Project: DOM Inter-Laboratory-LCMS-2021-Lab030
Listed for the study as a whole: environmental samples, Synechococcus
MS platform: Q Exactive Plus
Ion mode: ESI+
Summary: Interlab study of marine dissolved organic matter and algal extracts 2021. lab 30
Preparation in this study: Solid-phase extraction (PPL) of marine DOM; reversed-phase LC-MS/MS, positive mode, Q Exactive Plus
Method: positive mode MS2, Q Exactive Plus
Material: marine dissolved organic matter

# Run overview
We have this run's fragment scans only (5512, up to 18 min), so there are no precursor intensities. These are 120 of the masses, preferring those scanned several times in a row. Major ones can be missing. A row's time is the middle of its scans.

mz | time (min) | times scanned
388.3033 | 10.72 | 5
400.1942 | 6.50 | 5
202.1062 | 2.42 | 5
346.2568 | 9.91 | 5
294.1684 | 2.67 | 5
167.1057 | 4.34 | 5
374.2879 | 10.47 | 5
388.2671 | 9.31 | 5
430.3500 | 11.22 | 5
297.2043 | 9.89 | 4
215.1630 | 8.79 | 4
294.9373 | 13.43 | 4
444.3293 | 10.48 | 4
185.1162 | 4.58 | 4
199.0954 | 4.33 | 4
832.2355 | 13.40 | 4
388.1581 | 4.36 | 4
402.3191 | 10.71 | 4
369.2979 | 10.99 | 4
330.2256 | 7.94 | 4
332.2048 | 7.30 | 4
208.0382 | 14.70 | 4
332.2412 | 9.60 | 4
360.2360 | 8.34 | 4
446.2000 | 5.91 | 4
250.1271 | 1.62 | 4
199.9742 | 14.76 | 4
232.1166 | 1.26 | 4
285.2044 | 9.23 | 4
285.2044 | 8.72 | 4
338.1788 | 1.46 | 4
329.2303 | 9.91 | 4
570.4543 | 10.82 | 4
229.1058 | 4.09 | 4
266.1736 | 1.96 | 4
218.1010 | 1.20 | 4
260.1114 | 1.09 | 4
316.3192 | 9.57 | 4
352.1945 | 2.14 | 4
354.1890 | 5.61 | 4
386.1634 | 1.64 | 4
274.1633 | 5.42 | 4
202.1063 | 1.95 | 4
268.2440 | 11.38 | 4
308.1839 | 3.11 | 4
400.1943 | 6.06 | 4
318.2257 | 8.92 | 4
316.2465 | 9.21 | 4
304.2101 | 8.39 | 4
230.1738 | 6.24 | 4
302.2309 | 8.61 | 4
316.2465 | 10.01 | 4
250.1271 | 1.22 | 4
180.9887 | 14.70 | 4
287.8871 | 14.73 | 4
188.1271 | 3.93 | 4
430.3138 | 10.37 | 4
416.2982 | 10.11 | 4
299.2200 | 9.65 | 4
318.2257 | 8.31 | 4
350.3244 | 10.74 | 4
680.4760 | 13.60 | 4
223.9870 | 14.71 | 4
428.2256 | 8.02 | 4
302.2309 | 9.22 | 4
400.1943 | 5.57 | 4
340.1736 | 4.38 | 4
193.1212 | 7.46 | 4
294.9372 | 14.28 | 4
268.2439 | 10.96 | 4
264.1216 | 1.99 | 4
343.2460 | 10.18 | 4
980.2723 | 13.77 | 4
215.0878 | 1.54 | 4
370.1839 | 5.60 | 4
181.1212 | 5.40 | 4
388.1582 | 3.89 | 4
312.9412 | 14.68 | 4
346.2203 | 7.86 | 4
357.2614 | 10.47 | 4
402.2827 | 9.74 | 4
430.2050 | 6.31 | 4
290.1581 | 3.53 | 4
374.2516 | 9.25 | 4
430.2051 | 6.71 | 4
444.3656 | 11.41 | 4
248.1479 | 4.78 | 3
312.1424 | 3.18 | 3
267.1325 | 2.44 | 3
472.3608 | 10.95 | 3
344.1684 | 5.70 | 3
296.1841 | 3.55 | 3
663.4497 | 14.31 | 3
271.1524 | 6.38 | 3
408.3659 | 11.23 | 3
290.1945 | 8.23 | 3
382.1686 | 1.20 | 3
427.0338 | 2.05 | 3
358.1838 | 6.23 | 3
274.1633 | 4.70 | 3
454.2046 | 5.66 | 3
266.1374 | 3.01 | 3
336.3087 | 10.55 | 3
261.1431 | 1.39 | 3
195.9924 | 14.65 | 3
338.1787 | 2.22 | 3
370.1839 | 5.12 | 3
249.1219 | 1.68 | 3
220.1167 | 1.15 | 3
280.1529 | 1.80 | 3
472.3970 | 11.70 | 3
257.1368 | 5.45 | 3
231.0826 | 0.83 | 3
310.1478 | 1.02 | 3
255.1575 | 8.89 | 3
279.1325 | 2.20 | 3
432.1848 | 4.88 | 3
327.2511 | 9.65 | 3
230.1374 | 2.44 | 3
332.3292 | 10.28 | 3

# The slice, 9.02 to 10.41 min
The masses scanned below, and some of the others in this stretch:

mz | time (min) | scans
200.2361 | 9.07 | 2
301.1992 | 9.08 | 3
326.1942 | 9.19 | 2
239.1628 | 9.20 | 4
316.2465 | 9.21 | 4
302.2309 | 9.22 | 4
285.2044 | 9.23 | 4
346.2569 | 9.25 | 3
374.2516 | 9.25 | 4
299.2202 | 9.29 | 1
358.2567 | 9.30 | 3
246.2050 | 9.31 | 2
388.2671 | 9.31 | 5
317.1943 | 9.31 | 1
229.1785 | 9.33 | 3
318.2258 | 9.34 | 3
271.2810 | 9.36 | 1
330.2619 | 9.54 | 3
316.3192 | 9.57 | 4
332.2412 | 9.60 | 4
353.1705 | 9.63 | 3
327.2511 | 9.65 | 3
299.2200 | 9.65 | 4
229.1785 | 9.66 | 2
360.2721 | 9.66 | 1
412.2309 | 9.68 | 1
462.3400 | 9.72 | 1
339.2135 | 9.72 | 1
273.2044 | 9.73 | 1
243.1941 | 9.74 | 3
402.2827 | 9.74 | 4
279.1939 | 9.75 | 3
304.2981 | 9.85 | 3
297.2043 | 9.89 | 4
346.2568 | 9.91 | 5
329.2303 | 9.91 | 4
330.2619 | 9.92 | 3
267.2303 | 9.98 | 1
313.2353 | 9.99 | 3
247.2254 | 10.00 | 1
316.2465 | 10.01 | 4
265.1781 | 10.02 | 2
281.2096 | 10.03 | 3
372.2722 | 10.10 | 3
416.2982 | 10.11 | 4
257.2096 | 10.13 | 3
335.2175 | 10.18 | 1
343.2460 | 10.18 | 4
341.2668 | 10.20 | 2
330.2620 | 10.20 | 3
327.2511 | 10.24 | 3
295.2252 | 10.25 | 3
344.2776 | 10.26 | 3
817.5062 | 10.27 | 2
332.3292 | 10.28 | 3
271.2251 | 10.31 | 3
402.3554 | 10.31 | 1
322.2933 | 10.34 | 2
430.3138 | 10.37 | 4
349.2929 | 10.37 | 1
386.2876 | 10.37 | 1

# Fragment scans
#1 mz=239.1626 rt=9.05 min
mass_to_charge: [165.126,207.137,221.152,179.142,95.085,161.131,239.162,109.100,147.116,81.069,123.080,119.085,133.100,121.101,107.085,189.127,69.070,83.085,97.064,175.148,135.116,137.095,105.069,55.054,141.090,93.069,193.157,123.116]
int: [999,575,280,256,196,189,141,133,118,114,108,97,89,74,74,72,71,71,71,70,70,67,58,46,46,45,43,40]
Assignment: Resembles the [M+H]+ spectrum of Methyl jasmonate (CCC=CCC1C(=O)CCC1CC(=O)OC, m/z 225.1485); the precursor differs by +CH2. Formula C14H22O3, [M+H]+. Suggests one more CH2 (methylated form or homolog). Treat the relationship as a lead only.
Peak assignments:
239.162 = C14H23O3+ (precursor)
221.152 = C14H21O2+ loss of H2O
207.137 = C13H19O2+ loss of CH4O
189.127 = C13H17O+
179.142 = C12H19O+ loss of C2H4O2
175.148 = C13H19+ loss of CH2O2 + H2O
165.126 = C11H17O+ loss of C3H6O2
161.131 = C12H17+ loss of C2H6O3
147.116 = C11H15+ loss of C3H8O3
137.095 = C9H13O+
135.116 = C10H15+
133.100 = C10H13+
123.116 = C9H15+
123.080 = C8H11O+
121.101 = C9H13+
119.085 = C9H11+
109.100 = C8H13+
107.085 = C8H11+
105.069 = C8H9+
97.064 = C6H9O+
95.085 = C7H11+
93.069 = C7H9+
83.085 = C6H11+
81.069 = C6H9+
69.070 = C5H9+
55.054 = C4H7+

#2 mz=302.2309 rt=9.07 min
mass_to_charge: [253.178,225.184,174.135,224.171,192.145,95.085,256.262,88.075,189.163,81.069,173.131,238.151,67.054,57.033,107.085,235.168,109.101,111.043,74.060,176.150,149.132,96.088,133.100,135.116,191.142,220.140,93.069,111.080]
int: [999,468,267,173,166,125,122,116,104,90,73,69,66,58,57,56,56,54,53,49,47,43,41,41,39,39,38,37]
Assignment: C16H32NO4+; most likely C16H28O4 as [M+NH4]+. No structure assigned. (p = 0.98).
Peak assignments:
253.178 = C15H25O3+
235.168 = C15H23O2+
225.184 = C14H25O2+ loss of C2H7NO2
189.163 = C14H21+
173.131 = C13H17+
149.132 = C11H17+
135.116 = C10H15+
133.100 = C10H13+
111.043 = C6H7O2+
109.101 = C8H13+
107.085 = C8H11+
95.085 = C7H11+
81.069 = C6H9+
67.054 = C5H7+
57.033 = C3H5O+

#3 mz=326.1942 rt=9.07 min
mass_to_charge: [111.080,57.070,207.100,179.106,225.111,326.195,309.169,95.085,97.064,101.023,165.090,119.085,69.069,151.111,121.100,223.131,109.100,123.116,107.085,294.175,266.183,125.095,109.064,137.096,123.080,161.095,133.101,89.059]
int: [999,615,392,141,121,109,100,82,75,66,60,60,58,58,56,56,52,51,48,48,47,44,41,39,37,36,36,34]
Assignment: Ion formula probably C17H28NO5+. (p = 0.88).
Peak assignments:
326.195 = C17H28NO5+ (precursor)
309.169 = C17H25O5+ loss of NH3
225.111 = C12H17O4+
223.131 = C13H19O3+
207.100 = C12H15O3+
179.106 = C11H15O2+
165.090 = C10H13O2+
151.111 = C10H15O+
125.095 = C8H13O+
123.116 = C9H15+
121.100 = C9H13+
119.085 = C9H11+
111.080 = C7H11O+
109.100 = C8H13+
109.064 = C7H9O+
107.085 = C8H11+
101.023 = C4H5O3+
97.064 = C6H9O+
95.085 = C7H11+
69.069 = C5H9+
57.070 = C4H9+

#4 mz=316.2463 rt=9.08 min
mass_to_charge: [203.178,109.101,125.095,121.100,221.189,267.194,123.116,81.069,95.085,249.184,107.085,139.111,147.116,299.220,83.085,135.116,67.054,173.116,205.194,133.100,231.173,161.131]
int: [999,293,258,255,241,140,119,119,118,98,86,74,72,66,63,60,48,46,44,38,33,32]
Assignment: The ion is C17H34NO4+. (p = 1.00).
Peak assignments:
299.220 = C17H31O4+ loss of NH3
267.194 = C16H27O3+
249.184 = C16H25O2+
221.189 = C15H25O+
205.194 = C15H25+
203.178 = C15H23+
173.116 = C9H17O3+
147.116 = C11H15+
139.111 = C9H15O+
135.116 = C10H15+
125.095 = C8H13O+
123.116 = C9H15+
121.100 = C9H13+
109.101 = C8H13+
107.085 = C8H11+
95.085 = C7H11+
83.085 = C6H11+
81.069 = C6H9+
67.054 = C5H7+

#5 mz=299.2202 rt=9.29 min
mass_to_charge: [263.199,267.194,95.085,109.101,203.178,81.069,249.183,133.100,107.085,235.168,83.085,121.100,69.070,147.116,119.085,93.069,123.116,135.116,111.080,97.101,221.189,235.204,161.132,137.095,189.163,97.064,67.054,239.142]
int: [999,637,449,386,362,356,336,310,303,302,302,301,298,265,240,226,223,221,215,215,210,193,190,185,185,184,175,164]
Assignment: Tentatively the lipid FA 16:2;O2 methyl ester (C17H30O4, [M+H]+). (p = 0.54).
Peak assignments:
267.194 = C16H27O3+ loss of CH4O
263.199 = C17H27O2+ loss of 2 H2O
249.183 = C16H25O2+
235.204 = C16H27O+ loss of CH2O2 + H2O
235.168 = C15H23O2+
221.189 = C15H25O+ loss of C2H6O3
203.178 = C15H23+
189.163 = C14H21+
161.132 = C12H17+
147.116 = C11H15+
137.095 = C9H13O+
135.116 = C10H15+
133.100 = C10H13+
123.116 = C9H15+
121.100 = C9H13+
119.085 = C9H11+
111.080 = C7H11O+
109.101 = C8H13+
107.085 = C8H11+
97.101 = C7H13+
97.064 = C6H9O+
95.085 = C7H11+
93.069 = C7H9+
83.085 = C6H11+
81.069 = C6H9+
69.070 = C5H9+
67.054 = C5H7+

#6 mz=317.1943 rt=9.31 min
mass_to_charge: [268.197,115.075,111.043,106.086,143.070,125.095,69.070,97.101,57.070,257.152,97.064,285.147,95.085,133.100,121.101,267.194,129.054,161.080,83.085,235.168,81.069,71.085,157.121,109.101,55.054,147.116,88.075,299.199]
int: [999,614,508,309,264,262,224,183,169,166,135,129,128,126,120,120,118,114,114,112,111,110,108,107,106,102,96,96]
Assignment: C16H29O6+; most likely C16H28O6 as [M+H]+. No structure assigned. (p = 0.98).
Peak assignments:
235.168 = C15H23O2+
161.080 = C7H13O4+
157.121 = C9H17O2+
147.116 = C11H15+
143.070 = C7H11O3+
133.100 = C10H13+
129.054 = C6H9O3+
125.095 = C8H13O+
121.101 = C9H13+
115.075 = C6H11O2+
111.043 = C6H7O2+
109.101 = C8H13+
97.101 = C7H13+
97.064 = C6H9O+
95.085 = C7H11+
83.085 = C6H11+
81.069 = C6H9+
71.085 = C5H11+
69.070 = C5H9+
57.070 = C4H9+
55.054 = C4H7+

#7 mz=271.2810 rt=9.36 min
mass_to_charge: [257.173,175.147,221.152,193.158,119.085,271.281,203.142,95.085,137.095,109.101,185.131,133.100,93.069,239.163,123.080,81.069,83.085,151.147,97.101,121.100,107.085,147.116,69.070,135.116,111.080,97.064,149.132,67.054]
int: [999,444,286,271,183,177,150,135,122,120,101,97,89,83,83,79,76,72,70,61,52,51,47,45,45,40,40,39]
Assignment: Unknown.

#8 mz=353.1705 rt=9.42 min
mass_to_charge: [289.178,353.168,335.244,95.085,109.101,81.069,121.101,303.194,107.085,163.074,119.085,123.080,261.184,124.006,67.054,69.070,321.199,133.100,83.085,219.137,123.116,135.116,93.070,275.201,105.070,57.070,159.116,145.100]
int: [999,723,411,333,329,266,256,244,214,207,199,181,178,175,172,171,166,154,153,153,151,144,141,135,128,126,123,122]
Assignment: By mass alone: 159.116 C12H15+, 145.100 C11H13+, 135.116 C10H15+, 133.100 C10H13+, 123.116 C9H15+, 123.080 C8H11O+, 121.101 C9H13+, 119.085 C9H11+, 109.101 C8H13+, 107.085 C8H11+, 105.070 C8H9+, 95.085 C7H11+, 93.070 C7H9+, 83.085 C6H11+, 81.069 C6H9+, 69.070 C5H9+, 67.054 C5H7+, 57.070 C4H9+.

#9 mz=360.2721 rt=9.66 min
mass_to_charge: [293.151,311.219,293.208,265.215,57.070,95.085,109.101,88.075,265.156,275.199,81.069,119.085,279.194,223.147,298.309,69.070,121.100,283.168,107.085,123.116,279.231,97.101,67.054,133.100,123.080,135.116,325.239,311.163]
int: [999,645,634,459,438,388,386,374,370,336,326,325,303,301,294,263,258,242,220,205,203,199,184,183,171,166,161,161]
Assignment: The ion is C19H38NO5+. (p = 1.00).
Peak assignments:
311.219 = C18H31O4+
279.231 = C18H31O2+
279.194 = C17H27O3+
275.199 = C18H27O2+
265.215 = C17H29O2+
135.116 = C10H15+
133.100 = C10H13+
123.116 = C9H15+
123.080 = C8H11O+
121.100 = C9H13+
119.085 = C9H11+
109.101 = C8H13+
107.085 = C8H11+
97.101 = C7H13+
95.085 = C7H11+
81.069 = C6H9+
69.070 = C5H9+
67.054 = C5H7+
57.070 = C4H9+

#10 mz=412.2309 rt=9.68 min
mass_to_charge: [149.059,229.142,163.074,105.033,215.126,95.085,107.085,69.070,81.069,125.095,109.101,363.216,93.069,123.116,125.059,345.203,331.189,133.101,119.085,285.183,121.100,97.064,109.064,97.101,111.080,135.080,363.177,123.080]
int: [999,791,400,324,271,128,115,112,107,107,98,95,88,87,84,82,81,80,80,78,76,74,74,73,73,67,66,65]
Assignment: C21H34NO7+; most likely C21H30O7 as [M+NH4]+. No structure assigned. (p = 0.78).
Peak assignments:
331.189 = C20H27O4+
285.183 = C19H25O2+
229.142 = C12H21O4+
215.126 = C11H19O4+
163.074 = C10H11O2+
149.059 = C9H9O2+
135.080 = C9H11O+
133.101 = C10H13+
125.095 = C8H13O+
125.059 = C7H9O2+
123.116 = C9H15+
123.080 = C8H11O+
121.100 = C9H13+
119.085 = C9H11+
111.080 = C7H11O+
109.101 = C8H13+
109.064 = C7H9O+
107.085 = C8H11+
105.033 = C7H5O+
97.101 = C7H13+
97.064 = C6H9O+
95.085 = C7H11+
93.069 = C7H9+
81.069 = C6H9+
69.070 = C5H9+

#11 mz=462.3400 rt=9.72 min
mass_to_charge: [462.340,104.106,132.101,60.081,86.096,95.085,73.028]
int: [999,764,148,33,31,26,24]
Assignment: [M+H]+ of C24H47NO7; a weak lead is LDGCC 14:0, CCCCCCCCCCCCCC(=O)OCC(O)COC(OCC[N+](C)(C)C)C(=O)[O-] or something close to it. (p = 0.62).
Peak assignments:
462.340 = C24H48NO7+ (precursor)
132.101 = C6H14NO2+
104.106 = C5H14NO+
86.096 = C5H12N+
60.081 = C3H10N+

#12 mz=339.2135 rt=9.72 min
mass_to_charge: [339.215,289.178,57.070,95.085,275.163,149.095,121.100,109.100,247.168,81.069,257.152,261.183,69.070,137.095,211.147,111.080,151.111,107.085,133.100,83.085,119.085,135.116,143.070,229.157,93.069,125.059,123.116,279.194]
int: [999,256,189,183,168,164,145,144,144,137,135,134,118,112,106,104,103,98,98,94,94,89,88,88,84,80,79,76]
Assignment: Ion formula probably C19H31O5+. (p = 0.63).
Peak assignments:
339.215 = C19H31O5+ (precursor)
289.178 = C18H25O3+
279.194 = C17H27O3+ loss of C2H4O2
275.163 = C17H23O3+
261.183 = C17H25O2+ loss of C2H6O3
257.152 = C17H21O2+
247.168 = C16H23O2+ loss of C3H8O3
229.157 = C16H21O+
211.147 = C16H19+
151.111 = C10H15O+
149.095 = C10H13O+
143.070 = C7H11O3+
137.095 = C9H13O+
135.116 = C10H15+
133.100 = C10H13+
125.059 = C7H9O2+
123.116 = C9H15+
121.100 = C9H13+
119.085 = C9H11+
111.080 = C7H11O+
109.100 = C8H13+
107.085 = C8H11+
95.085 = C7H11+
93.069 = C7H9+
83.085 = C6H11+
81.069 = C6H9+
69.070 = C5H9+
57.070 = C4H9+

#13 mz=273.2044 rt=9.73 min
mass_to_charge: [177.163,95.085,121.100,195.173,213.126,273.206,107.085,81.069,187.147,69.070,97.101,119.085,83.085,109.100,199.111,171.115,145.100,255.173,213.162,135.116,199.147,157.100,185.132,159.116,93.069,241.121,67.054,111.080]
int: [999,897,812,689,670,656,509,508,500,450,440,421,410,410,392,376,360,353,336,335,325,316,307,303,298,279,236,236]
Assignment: C15H29O4+; most likely C15H28O4 as [M+H]+. No structure assigned. (p = 0.82).
Peak assignments:
273.206 = C15H29O4+ (precursor)
195.173 = C13H23O+ loss of C2H6O3
187.147 = C14H19+
185.132 = C14H17+
177.163 = C13H21+
171.115 = C13H15+
159.116 = C12H15+
157.100 = C12H13+
145.100 = C11H13+
135.116 = C10H15+
121.100 = C9H13+
119.085 = C9H11+
111.080 = C7H11O+
109.100 = C8H13+
107.085 = C8H11+
97.101 = C7H13+
95.085 = C7H11+
93.069 = C7H9+
83.085 = C6H11+
81.069 = C6H9+
69.070 = C5H9+
67.054 = C5H7+

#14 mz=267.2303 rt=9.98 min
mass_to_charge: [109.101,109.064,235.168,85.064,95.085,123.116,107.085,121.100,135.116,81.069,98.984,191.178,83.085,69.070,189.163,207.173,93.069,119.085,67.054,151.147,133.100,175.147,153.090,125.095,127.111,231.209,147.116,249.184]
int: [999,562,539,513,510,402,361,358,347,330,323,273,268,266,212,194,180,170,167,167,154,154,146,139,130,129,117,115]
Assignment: C17H31O2+; most likely C17H30O2 as [M+H]+. No structure assigned. (p = 0.88).
Peak assignments:
231.209 = C17H27+ loss of 2 H2O
207.173 = C14H23O+ loss of C3H8O
191.178 = C14H23+ loss of C3H8O2
189.163 = C14H21+
153.090 = C9H13O2+
151.147 = C11H19+
135.116 = C10H15+
133.100 = C10H13+
127.111 = C8H15O+
125.095 = C8H13O+
123.116 = C9H15+
121.100 = C9H13+
119.085 = C9H11+
109.101 = C8H13+
109.064 = C7H9O+
107.085 = C8H11+
95.085 = C7H11+
93.069 = C7H9+
85.064 = C5H9O+
83.085 = C6H11+
81.069 = C6H9+
69.070 = C5H9+
67.054 = C5H7+

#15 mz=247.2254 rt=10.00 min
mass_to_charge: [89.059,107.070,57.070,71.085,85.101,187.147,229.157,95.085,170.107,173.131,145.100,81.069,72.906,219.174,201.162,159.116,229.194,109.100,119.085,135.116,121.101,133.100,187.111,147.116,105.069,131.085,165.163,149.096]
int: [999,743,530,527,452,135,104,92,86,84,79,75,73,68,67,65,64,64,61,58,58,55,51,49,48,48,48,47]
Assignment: [M+H]+ of C14H30O3; a weak lead is 2-(2-decoxyethoxy)ethanol, CCCCCCCCCCOCCOCCO or something close to it. (p = 0.65). Class: Organooxygen compounds.
Peak assignments:
165.163 = C12H21+
135.116 = C10H15+
121.101 = C9H13+
109.100 = C8H13+
107.070 = C4H11O3+
95.085 = C7H11+
85.101 = C6H13+
81.069 = C6H9+
71.085 = C5H11+
57.070 = C4H9+

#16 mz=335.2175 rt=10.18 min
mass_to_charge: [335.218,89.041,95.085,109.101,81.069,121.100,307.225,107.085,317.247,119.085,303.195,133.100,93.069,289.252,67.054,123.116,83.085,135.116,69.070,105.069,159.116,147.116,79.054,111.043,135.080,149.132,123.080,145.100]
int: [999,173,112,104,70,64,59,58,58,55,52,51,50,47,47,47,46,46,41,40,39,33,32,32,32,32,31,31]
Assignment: The ion is C18H32NaO4+. This ion alone may not settle the call. (p = 0.98).
Peak assignments:
335.218 = C18H32NaO4+ (precursor)
159.116 = C12H15+
149.132 = C11H17+
147.116 = C11H15+
145.100 = C11H13+
135.116 = C10H15+
135.080 = C9H11O+
133.100 = C10H13+
123.116 = C9H15+
123.080 = C8H11O+
121.100 = C9H13+
119.085 = C9H11+
111.043 = C6H7O2+
109.101 = C8H13+
107.085 = C8H11+
105.069 = C8H9+
95.085 = C7H11+
93.069 = C7H9+
83.085 = C6H11+
81.069 = C6H9+
79.054 = C6H7+
69.070 = C5H9+
67.054 = C5H7+

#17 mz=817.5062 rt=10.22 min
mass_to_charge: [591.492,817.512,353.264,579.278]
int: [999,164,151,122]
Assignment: Tentatively the lipid SQDG 32:0 (C41H78O12S, [M+Na]+). (p = 0.69).
Peak assignments:
817.512 = C41H78NaO12S+ (precursor)
591.492 = C35H68NaO5+
579.278 = C25H48NaO11S+
353.264 = C19H38NaO4+

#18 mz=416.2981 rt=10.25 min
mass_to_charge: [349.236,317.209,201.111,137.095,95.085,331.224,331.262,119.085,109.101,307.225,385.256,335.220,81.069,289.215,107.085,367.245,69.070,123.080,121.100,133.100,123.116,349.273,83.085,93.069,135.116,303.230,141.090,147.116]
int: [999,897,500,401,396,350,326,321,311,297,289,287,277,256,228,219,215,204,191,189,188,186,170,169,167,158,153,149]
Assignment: C22H42NO6+; most likely C22H38O6 as [M+NH4]+. No structure assigned. (p = 0.86).
Peak assignments:
385.256 = C21H37O6+ loss of CH5N
367.245 = C21H35O5+
349.236 = C21H33O4+
335.220 = C20H31O4+
331.224 = C21H31O3+
317.209 = C20H29O3+
307.225 = C19H31O3+
303.230 = C20H31O2+
289.215 = C19H29O2+
201.111 = C10H17O4+
147.116 = C11H15+
141.090 = C8H13O2+
137.095 = C9H13O+
135.116 = C10H15+
133.100 = C10H13+
123.116 = C9H15+
123.080 = C8H11O+
121.100 = C9H13+
119.085 = C9H11+
109.101 = C8H13+
107.085 = C8H11+
95.085 = C7H11+
93.069 = C7H9+
83.085 = C6H11+
81.069 = C6H9+
69.070 = C5H9+

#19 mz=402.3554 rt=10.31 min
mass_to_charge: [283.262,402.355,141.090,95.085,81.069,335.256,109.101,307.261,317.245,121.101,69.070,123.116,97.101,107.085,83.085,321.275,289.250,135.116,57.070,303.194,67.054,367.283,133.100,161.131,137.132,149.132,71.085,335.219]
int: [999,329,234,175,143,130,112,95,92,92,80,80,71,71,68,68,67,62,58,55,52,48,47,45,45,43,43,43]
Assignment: Ion formula probably C23H48NO4+. (p = 0.57).
Peak assignments:
402.355 = C23H48NO4+ (precursor)
307.261 = C20H35O2+
289.250 = C20H33O+
283.262 = C18H35O2+
161.131 = C12H17+
149.132 = C11H17+
141.090 = C8H13O2+
137.132 = C10H17+
135.116 = C10H15+
133.100 = C10H13+
123.116 = C9H15+
121.101 = C9H13+
109.101 = C8H13+
107.085 = C8H11+
97.101 = C7H13+
95.085 = C7H11+
83.085 = C6H11+
81.069 = C6H9+
71.085 = C5H11+
69.070 = C5H9+
67.054 = C5H7+
57.070 = C4H9+

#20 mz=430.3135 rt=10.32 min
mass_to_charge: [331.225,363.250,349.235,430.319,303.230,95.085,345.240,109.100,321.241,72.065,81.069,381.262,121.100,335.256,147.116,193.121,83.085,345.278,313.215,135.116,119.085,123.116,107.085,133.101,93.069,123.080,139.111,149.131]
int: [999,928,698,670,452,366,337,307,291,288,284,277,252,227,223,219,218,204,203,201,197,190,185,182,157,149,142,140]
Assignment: Tentative formulas, best first: C23H44NO6+ 0.79. If C23H44NO6+: peaks explained: 381.262 C22H37O5+, 363.250 C22H35O4+, 349.235 C21H33O4+, 345.240 C22H33O3+, 335.256 C21H35O3+, 331.225 C21H31O3+, 321.241 C20H33O3+, 313.215 C21H29O2+, 303.230 C20H31O2+, 193.121 C12H17O2+, 149.131 C11H17+, 147.116 C11H15+, 139.111 C9H15O+, 135.116 C10H15+, 133.101 C10H13+, 123.116 C9H15+, 123.080 C8H11O+, 121.100 C9H13+, 119.085 C9H11+, 109.100 C8H13+, 107.085 C8H11+, 95.085 C7H11+, 93.069 C7H9+, 83.085 C6H11+, 81.069 C6H9+.

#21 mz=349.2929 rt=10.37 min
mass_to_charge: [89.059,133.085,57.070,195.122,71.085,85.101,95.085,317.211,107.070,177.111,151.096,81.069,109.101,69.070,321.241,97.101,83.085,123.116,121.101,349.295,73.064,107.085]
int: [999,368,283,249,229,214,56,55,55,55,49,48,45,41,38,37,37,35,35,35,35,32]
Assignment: [M+H]+ of C19H40O5; a weak lead is 2-[2-[2-(2-undecoxyethoxy)ethoxy]ethoxy]ethanol, CCCCCCCCCCCOCCOCCOCCOCCO or something close to it. (p = 0.53). Class: Organooxygen compounds.
Peak assignments:
349.295 = C19H41O5+ (precursor)
195.122 = C8H19O5+
151.096 = C6H15O4+
109.101 = C8H13+
107.070 = C4H11O3+
95.085 = C7H11+
85.101 = C6H13+
81.069 = C6H9+
71.085 = C5H11+
69.070 = C5H9+
57.070 = C4H9+

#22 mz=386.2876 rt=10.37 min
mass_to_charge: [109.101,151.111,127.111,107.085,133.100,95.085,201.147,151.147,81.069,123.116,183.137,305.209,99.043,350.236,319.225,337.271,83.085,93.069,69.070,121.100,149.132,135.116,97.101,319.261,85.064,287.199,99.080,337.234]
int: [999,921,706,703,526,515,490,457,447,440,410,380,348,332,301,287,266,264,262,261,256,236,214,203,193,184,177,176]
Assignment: Ion formula probably C21H40NO5+. (p = 0.90).
Peak assignments:
319.225 = C20H31O3+
305.209 = C19H29O3+
287.199 = C19H27O2+
201.147 = C11H21O3+
183.137 = C11H19O2+
151.147 = C11H19+
151.111 = C10H15O+
149.132 = C11H17+
135.116 = C10H15+
133.100 = C10H13+
127.111 = C8H15O+
123.116 = C9H15+
121.100 = C9H13+
109.101 = C8H13+
107.085 = C8H11+
99.080 = C6H11O+
99.043 = C5H7O2+
97.101 = C7H13+
95.085 = C7H11+
93.069 = C7H9+
85.064 = C5H9O+
83.085 = C6H11+
81.069 = C6H9+
69.070 = C5H9+

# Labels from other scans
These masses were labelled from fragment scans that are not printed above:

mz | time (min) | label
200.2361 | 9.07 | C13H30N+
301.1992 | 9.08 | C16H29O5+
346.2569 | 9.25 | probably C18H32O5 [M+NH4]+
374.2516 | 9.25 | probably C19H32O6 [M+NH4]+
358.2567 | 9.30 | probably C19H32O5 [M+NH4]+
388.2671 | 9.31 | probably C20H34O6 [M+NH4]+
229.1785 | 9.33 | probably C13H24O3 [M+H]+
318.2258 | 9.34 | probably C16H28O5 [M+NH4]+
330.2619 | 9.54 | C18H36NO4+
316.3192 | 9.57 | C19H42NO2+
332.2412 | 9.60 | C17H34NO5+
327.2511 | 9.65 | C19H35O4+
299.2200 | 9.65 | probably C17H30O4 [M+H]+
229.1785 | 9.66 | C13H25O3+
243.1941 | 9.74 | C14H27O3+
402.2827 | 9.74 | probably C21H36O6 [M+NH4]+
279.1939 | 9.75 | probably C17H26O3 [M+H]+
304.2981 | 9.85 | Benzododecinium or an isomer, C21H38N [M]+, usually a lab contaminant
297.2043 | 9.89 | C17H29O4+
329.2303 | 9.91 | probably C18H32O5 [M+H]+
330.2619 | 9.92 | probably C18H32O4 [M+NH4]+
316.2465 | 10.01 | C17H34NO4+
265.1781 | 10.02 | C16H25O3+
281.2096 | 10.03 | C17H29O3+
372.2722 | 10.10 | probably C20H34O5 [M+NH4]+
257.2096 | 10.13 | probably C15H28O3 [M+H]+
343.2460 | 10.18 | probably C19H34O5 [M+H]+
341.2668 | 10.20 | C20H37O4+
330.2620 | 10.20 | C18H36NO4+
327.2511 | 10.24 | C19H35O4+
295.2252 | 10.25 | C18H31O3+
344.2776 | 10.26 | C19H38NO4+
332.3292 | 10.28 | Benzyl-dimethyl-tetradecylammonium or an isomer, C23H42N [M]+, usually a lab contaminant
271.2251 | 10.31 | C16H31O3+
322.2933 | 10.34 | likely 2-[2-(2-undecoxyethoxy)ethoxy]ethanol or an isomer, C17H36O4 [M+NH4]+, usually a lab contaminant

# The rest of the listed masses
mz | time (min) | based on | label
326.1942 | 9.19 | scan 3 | tentatively C17H28NO5+
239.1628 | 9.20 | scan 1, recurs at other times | probably C14H22O3 [M+H]+ (perhaps background, or a peak's tail)
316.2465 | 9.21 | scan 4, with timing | probably [M+NH4]+ of the molecule that gives 299.2202 (tentatively FA 16:2;O2 methyl ester)
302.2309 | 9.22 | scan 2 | probably C16H28O4 [M+NH4]+
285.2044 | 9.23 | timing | probably [M+H]+ of the molecule that gives 302.2309 (C16H28O4)
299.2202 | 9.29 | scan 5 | tentatively FA 16:2;O2 methyl ester, C17H30O4 [M+H]+
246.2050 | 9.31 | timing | probably [M+NH4]+ of the molecule that gives 229.1785 (C13H24O3)
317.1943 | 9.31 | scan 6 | probably C16H28O6 [M+H]+
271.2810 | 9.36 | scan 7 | unknown
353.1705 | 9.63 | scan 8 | unknown
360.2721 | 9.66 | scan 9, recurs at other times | C19H38NO5+ (perhaps background, or a peak's tail)
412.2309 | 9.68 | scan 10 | probably C21H30O7 [M+NH4]+
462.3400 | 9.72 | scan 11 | tentatively LDGCC 14:0 or an isomer, C24H47NO7 [M+H]+
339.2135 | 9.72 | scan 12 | tentatively C19H31O5+
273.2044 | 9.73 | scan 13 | probably C15H28O4 [M+H]+
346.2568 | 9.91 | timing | probably [M+NH4]+ of the molecule that gives 329.2303 (C18H32O5)
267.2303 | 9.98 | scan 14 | probably C17H30O2 [M+H]+
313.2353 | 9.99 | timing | probably [M+H]+ of the molecule that gives 330.2619 (C18H32O4)
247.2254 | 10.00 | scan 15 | tentatively 2-(2-decoxyethoxy)ethanol or an isomer, C14H30O3 [M+H]+, usually a lab contaminant
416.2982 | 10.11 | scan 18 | probably C22H38O6 [M+NH4]+
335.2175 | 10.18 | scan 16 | probably C18H32NaO4+
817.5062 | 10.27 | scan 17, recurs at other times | tentatively SQDG 32:0, C41H78O12S [M+Na]+ (perhaps background, or a peak's tail)
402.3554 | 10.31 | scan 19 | tentatively C23H48NO4+
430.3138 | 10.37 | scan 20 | unknown
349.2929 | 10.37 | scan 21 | tentatively 2-[2-[2-(2-undecoxyethoxy)ethoxy]ethoxy]ethanol or an isomer, C19H40O5 [M+H]+, usually a lab contaminant
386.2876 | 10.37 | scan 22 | tentatively C21H40NO5+

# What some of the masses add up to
- At 9.22 min, 2 masses probably come from one molecule, C16H28O4: 302.2309 [M+NH4]+ and 285.2044 [M+H]+.
- At 9.29 min, 2 masses probably come from one molecule, tentatively FA 16:2;O2 methyl ester (C17H30O4): 299.2202 [M+H]+ and 316.2465 [M+NH4]+.
- At 9.33 min, 2 masses probably come from one molecule, C13H24O3: 229.1785 [M+H]+ and 246.2050 [M+NH4]+.
- At 9.91 min, 2 masses probably come from one molecule, C18H32O5: 329.2303 [M+H]+ and 346.2568 [M+NH4]+.
- At 9.92 min, 2 masses probably come from one molecule, C18H32O4: 330.2619 [M+NH4]+ and 313.2353 [M+H]+.